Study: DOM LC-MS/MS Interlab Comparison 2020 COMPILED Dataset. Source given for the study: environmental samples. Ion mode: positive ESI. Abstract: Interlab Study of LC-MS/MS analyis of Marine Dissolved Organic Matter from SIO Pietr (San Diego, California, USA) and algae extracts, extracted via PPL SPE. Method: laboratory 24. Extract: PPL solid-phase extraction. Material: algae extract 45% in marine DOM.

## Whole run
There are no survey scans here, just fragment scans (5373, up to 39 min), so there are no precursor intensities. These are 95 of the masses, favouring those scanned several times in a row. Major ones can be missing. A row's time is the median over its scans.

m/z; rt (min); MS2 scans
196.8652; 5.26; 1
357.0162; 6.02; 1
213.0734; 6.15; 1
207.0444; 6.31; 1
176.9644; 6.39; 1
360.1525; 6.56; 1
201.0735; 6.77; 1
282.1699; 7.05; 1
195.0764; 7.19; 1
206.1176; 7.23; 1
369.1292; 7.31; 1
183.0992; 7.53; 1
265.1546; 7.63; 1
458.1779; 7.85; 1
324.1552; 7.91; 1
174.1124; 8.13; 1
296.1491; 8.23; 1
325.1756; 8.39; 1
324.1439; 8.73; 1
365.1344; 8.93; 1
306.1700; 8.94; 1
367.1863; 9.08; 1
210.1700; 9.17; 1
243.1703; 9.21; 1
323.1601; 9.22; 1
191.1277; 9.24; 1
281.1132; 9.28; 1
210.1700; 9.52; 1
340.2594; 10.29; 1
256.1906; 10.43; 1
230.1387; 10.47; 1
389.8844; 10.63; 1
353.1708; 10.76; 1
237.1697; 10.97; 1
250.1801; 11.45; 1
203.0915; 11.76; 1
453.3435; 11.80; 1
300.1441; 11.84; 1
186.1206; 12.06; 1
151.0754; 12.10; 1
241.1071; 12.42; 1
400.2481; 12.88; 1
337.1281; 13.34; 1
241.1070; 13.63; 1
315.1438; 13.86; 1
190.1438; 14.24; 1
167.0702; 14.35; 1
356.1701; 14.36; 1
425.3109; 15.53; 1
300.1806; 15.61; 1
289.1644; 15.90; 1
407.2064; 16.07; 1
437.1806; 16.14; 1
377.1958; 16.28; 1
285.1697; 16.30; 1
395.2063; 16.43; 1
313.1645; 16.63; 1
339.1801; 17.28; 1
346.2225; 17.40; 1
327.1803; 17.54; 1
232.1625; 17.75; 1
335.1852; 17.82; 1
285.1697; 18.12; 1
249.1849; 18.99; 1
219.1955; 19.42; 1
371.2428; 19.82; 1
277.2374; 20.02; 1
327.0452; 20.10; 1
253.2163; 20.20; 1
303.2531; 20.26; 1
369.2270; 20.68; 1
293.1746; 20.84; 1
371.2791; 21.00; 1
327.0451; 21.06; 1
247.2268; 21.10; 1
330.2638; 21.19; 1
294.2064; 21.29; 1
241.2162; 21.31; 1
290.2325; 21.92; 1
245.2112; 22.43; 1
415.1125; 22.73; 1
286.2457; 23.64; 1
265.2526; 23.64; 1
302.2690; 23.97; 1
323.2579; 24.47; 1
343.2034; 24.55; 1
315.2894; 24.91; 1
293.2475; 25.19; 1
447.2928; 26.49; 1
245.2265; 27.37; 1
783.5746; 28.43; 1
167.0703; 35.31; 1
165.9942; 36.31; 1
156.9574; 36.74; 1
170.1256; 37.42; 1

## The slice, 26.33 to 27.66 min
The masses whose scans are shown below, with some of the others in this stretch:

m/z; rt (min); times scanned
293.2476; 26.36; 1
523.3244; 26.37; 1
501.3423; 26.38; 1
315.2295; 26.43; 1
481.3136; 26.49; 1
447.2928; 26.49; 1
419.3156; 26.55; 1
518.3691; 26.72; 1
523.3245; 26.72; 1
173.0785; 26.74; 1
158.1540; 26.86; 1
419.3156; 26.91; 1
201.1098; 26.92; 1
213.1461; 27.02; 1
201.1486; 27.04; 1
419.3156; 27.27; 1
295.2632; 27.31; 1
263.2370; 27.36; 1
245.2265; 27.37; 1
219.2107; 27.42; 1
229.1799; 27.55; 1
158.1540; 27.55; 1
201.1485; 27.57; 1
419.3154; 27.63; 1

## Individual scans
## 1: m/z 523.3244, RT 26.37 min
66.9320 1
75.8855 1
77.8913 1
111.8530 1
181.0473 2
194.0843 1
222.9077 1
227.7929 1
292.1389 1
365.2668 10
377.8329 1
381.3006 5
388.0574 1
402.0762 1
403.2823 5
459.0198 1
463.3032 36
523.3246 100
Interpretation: Ion C27H48NaO8+, likely [M+Na]+ of C27H48O8; structure open. Confidence 0.97.
Peak assignments:
- 523.3246 precursor
- 463.3032 C25H44NaO6+
- 403.2823 C23H40NaO4+
- 381.3006 C23H41O4+
- 365.2668 C20H38NaO4+
- 181.0473 C7H10NaO4+

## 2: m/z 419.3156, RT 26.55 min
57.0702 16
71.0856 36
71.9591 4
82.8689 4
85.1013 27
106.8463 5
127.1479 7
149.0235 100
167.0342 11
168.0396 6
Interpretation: The ion is best explained as C26H43O4+.
Peak assignments:
- 167.0342 C8H7O4+
- 149.0235 C8H5O3+
- 127.1479 C9H19+
- 85.1013 C6H13+
- 71.0856 C5H11+
- 57.0702 C4H9+

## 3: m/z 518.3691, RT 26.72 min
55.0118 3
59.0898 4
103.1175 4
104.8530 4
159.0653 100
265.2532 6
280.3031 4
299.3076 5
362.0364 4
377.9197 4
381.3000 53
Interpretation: [M+NH4]+ of C27H48O8; a weak lead is 2,3-diacetyloxypropyl 9-acetyloxyoctadecanoate, CCCCCCCCCC(CCCCCCCC(=O)OCC(COC(C)=O)OC(C)=O)OC(C)=O or something close to it. Confidence 0.52.
Peak assignments:
- 381.3000 C23H41O4+
- 265.2532 C18H33O+
- 159.0653 C7H11O4+

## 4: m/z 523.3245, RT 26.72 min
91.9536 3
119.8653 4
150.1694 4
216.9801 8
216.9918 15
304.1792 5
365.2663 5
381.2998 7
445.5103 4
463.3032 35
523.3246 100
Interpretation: Comes out with scan 3, and the two masses fit one molecule, C27H48O8, as [M+NH4]+ there and [M+Na]+ here. The ion is then C27H48NaO8+.
Peak assignments:
- 523.3246 precursor
- 463.3032 C25H44NaO6+
- 381.2998 C23H41O4+
- 365.2663 C20H38NaO4+
Possible structures for C27H48O8 [M+Na]+ (probability):
- 2,3-diacetyloxypropyl 12-acetyloxyoctadecanoate, CCCCCCC(CCCCCCCCCCC(=O)OCC(COC(C)=O)OC(C)=O)OC(C)=O 0.15
- CCCCCCCC(CCCCCCCCCC(=O)OCC(COC(C)=O)OC(C)=O)OC(C)=O 0.06
- 2,3-diacetyloxypropyl 3-acetyloxyoctadecanoate, CCCCCCCCCCCCCCCC(CC(=O)OCC(COC(C)=O)OC(C)=O)OC(C)=O 0.04
- 1,3-diacetyloxypropan-2-yl 9-acetyloxyoctadecanoate, CCCCCCCCCC(CCCCCCCC(=O)OC(COC(C)=O)COC(C)=O)OC(C)=O 0.03
- not listed 0.72

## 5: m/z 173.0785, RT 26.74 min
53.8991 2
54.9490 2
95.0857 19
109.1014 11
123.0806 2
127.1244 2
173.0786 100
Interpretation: No annotation.

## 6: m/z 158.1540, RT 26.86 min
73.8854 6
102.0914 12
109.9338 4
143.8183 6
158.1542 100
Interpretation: Ion C9H20NO+, likely [M+H]+ of C9H19NO; structure open.

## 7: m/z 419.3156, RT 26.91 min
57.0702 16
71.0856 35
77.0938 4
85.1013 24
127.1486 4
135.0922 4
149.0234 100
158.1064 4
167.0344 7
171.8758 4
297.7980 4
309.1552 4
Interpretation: Formula only (level 4): ion C26H43O4+; adduct uncertain.
Peak assignments:
- 167.0344 C8H7O4+
- 149.0234 C8H5O3+
- 127.1486 C9H19+
- 85.1013 C6H13+
- 71.0856 C5H11+
- 57.0702 C4H9+

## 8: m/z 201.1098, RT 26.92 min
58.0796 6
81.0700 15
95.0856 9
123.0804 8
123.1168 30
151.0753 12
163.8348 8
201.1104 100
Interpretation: Not annotated.

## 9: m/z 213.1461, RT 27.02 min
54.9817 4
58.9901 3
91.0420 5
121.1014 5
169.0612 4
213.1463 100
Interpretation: Ion formula C10H22NaO3+; adduct and structure open. Another ion of the same compound would help confirm this.

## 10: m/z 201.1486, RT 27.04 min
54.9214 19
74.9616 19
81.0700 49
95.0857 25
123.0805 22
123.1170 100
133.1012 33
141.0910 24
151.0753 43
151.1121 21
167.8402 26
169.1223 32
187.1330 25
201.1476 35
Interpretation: Ion C11H21O3+, likely [M+H]+ of C11H20O3; structure open. Confidence 0.84.
Peak assignments:
- 201.1476 precursor
- 187.1330 C10H19O3+
- 169.1223 C10H17O2+
- 151.1121 C10H15O+
- 141.0910 C8H13O2+
- 133.1012 C10H13+
- 123.1170 C9H15+
- 123.0805 C8H11O+
- 95.0857 C7H11+
- 81.0700 C6H9+

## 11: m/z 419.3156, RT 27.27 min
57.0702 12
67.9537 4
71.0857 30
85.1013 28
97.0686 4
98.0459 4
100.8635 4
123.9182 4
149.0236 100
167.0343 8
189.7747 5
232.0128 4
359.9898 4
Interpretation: Formula candidates: C26H43O4+, score 0.88. Top candidate: [M+H]+ of C26H42O4. Under C26H43O4+: fragment formulas: 167.0343 C8H7O4+, 149.0236 C8H5O3+, 85.1013 C6H13+, 71.0857 C5H11+, 57.0702 C4H9+. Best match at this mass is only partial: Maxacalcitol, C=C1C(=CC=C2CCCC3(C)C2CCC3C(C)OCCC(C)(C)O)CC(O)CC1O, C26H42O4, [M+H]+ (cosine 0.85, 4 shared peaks).

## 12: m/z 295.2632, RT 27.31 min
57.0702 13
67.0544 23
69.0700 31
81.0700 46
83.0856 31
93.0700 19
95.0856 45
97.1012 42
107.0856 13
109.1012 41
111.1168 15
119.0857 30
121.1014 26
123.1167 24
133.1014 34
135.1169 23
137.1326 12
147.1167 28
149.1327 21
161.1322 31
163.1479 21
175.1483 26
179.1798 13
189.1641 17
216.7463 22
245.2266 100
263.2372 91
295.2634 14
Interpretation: A weak lead: FA 18:1;O methyl ester, C19H36O3, [M+H-H2O]+. Confidence 0.65.
Peak assignments:
- 295.2634 precursor
- 263.2372 C18H31O+
- 245.2266 C18H29+
- 179.1798 C13H23+
- 163.1479 C12H19+
- 161.1322 C12H17+
- 149.1327 C11H17+
- 147.1167 C11H15+
- 137.1326 C10H17+
- 135.1169 C10H15+
- 133.1014 C10H13+
- 123.1167 C9H15+
- 121.1014 C9H13+
- 119.0857 C9H11+
- 111.1168 C8H15+
- 109.1012 C8H13+
- 107.0856 C8H11+
- 97.1012 C7H13+
- 95.0856 C7H11+
- 93.0700 C7H9+
- 83.0856 C6H11+
- 81.0700 C6H9+
- 69.0700 C5H9+
- 67.0544 C5H7+
- 57.0702 C4H9+

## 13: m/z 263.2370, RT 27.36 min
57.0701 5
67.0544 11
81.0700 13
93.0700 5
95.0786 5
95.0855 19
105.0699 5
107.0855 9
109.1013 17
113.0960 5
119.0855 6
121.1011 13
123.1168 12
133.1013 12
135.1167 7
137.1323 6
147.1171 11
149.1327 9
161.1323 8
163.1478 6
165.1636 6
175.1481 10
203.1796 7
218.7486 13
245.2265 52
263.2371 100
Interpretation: Ion formula C18H31O+; adduct and structure open. Confidence 1.00.
Peak assignments:
- 263.2371 precursor
- 245.2265 C18H29+
- 203.1796 C15H23+
- 175.1481 C13H19+
- 165.1636 C12H21+
- 163.1478 C12H19+
- 161.1323 C12H17+
- 149.1327 C11H17+
- 147.1171 C11H15+
- 137.1323 C10H17+
- 135.1167 C10H15+
- 133.1013 C10H13+
- 123.1168 C9H15+
- 121.1011 C9H13+
- 119.0855 C9H11+
- 113.0960 C7H13O+
- 109.1013 C8H13+
- 107.0855 C8H11+
- 105.0699 C8H9+
- 95.0855 C7H11+
- 93.0700 C7H9+
- 81.0700 C6H9+
- 67.0544 C5H7+
- 57.0701 C4H9+

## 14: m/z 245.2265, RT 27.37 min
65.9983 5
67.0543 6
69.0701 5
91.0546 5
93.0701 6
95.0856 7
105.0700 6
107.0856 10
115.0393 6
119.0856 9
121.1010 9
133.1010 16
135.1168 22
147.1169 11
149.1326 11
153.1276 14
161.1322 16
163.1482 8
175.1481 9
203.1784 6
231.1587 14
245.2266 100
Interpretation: Ion formula C18H29+; adduct and structure open. Confidence 1.00.
Peak assignments:
- 245.2266 precursor
- 175.1481 C13H19+
- 163.1482 C12H19+
- 161.1322 C12H17+
- 149.1326 C11H17+
- 147.1169 C11H15+
- 135.1168 C10H15+
- 133.1010 C10H13+
- 121.1010 C9H13+
- 119.0856 C9H11+
- 107.0856 C8H11+
- 105.0700 C8H9+
- 95.0856 C7H11+
- 93.0701 C7H9+
- 91.0546 C7H7+
- 69.0701 C5H9+
- 67.0543 C5H7+
Possible structures for C18H30O [M+H-H2O]+ (probability):
- octadeca-7,9,12,15-tetraen-6-ol, CCC=CCC=CCC=CC=CC(O)CCCCC 0.25
- octadeca-3,6,10,12-tetraen-9-ol, CCC=CCC=CCC(O)C=CC=CCCCCC 0.06
- octadeca-4,6,9,12-tetraen-3-ol, CCCCCC=CCC=CCC=CC=CC(O)CC 0.04
- not listed 0.65

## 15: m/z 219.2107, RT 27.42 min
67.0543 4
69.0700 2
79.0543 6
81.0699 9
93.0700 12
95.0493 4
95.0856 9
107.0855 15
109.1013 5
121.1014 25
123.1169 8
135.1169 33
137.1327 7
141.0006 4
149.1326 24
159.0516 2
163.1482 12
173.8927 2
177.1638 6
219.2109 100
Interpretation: Ion formula C16H27+; adduct and structure open. Confidence 1.00.
Peak assignments:
- 219.2109 precursor
- 177.1638 C13H21+
- 163.1482 C12H19+
- 149.1326 C11H17+
- 137.1327 C10H17+
- 135.1169 C10H15+
- 123.1169 C9H15+
- 121.1014 C9H13+
- 109.1013 C8H13+
- 107.0855 C8H11+
- 95.0856 C7H11+
- 93.0700 C7H9+
- 81.0699 C6H9+
- 79.0543 C6H7+
- 69.0700 C5H9+
- 67.0543 C5H7+

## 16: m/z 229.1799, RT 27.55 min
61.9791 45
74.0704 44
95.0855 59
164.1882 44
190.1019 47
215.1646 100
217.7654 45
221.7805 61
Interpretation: Ion C13H25O3+, likely [M+H]+ of C13H24O3; structure open.

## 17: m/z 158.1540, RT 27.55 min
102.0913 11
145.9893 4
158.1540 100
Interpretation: Ion C9H20NO+, likely [M+H]+ of C9H19NO; structure open. This scan alone may not settle the call. Confidence 0.86.
Peak assignments:
- 158.1540 precursor
- 102.0913 C5H12NO+

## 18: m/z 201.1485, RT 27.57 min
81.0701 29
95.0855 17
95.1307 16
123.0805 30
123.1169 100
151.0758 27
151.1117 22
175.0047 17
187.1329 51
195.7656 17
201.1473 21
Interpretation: Ion C11H21O3+, likely [M+H]+ of C11H20O3; structure open. Confidence 0.84.
Peak assignments:
- 201.1473 precursor
- 187.1329 C10H19O3+
- 151.1117 C10H15O+
- 123.1169 C9H15+
- 123.0805 C8H11O+
- 95.0855 C7H11+
- 81.0701 C6H9+

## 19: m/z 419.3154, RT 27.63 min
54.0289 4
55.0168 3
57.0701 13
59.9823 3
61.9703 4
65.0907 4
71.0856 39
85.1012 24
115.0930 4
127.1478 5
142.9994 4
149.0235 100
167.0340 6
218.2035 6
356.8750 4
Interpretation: Formula candidates: C26H43O4+, score 0.87. Under C26H43O4+: fragment formulas: 167.0340 C8H7O4+, 149.0235 C8H5O3+, 127.1478 C9H19+, 85.1012 C6H13+, 71.0856 C5H11+, 57.0701 C4H9+. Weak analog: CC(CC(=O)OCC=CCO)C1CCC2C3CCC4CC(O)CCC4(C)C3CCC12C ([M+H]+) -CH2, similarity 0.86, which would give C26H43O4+.

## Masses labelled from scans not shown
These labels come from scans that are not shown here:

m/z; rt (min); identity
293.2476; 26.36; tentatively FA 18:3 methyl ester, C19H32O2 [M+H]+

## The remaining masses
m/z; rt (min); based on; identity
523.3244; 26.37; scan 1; probably C27H48O8 [M+Na]+
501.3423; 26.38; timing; probably [M+H]+ of the molecule that gives 523.3244 (C27H48O8)
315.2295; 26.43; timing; probably [M+Na]+ of the molecule that gives 293.2476 (tentatively FA 18:3 methyl ester)
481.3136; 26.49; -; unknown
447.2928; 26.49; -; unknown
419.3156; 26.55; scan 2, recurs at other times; C26H43O4+ (perhaps background, or a peak's tail)
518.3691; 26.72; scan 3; tentatively 2,3-diacetyloxypropyl 9-acetyloxyoctadecanoate or an isomer, C27H48O8 [M+NH4]+
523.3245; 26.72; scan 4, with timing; probably [M+Na]+ of the molecule that gives 518.3691 (C27H48O8)
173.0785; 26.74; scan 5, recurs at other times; unknown (perhaps background, or a peak's tail)
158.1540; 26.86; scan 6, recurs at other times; probably C9H19NO [M+H]+ (perhaps background, or a peak's tail)
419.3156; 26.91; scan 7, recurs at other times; C26H43O4+ (perhaps background, or a peak's tail)
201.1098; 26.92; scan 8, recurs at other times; unknown (perhaps background, or a peak's tail)
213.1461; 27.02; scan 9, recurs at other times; probably C10H22NaO3+ (perhaps background, or a peak's tail)
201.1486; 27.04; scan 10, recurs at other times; probably C11H20O3 [M+H]+ (perhaps background, or a peak's tail)
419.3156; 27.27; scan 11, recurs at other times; unknown (perhaps background, or a peak's tail)
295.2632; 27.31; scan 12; tentatively FA 18:1;O methyl ester, C19H36O3 [M+H-H2O]+
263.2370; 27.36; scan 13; C18H31O+
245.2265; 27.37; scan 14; C18H29+
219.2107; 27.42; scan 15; C16H27+
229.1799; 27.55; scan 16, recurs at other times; probably C13H24O3 [M+H]+ (perhaps background, or a peak's tail)
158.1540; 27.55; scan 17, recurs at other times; probably C9H19NO [M+H]+ (perhaps background, or a peak's tail)
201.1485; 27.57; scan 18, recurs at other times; probably C11H20O3 [M+H]+ (perhaps background, or a peak's tail)
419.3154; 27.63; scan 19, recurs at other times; unknown (perhaps background, or a peak's tail)

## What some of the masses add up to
- At 26.36 min, 2 masses probably come from one molecule, tentatively FA 18:3 methyl ester (C19H32O2): 293.2476 [M+H]+ and 315.2295 [M+Na]+.
- At 26.37 min, 2 masses probably come from one molecule, C27H48O8: 523.3244 [M+Na]+ and 501.3423 [M+H]+.
- At 26.72 min, 2 masses probably come from one molecule, tentatively 2,3-diacetyloxypropyl 9-acetyloxyoctadecanoate or an isomer (C27H48O8): 518.3691 [M+NH4]+ and 523.3245 [M+Na]+.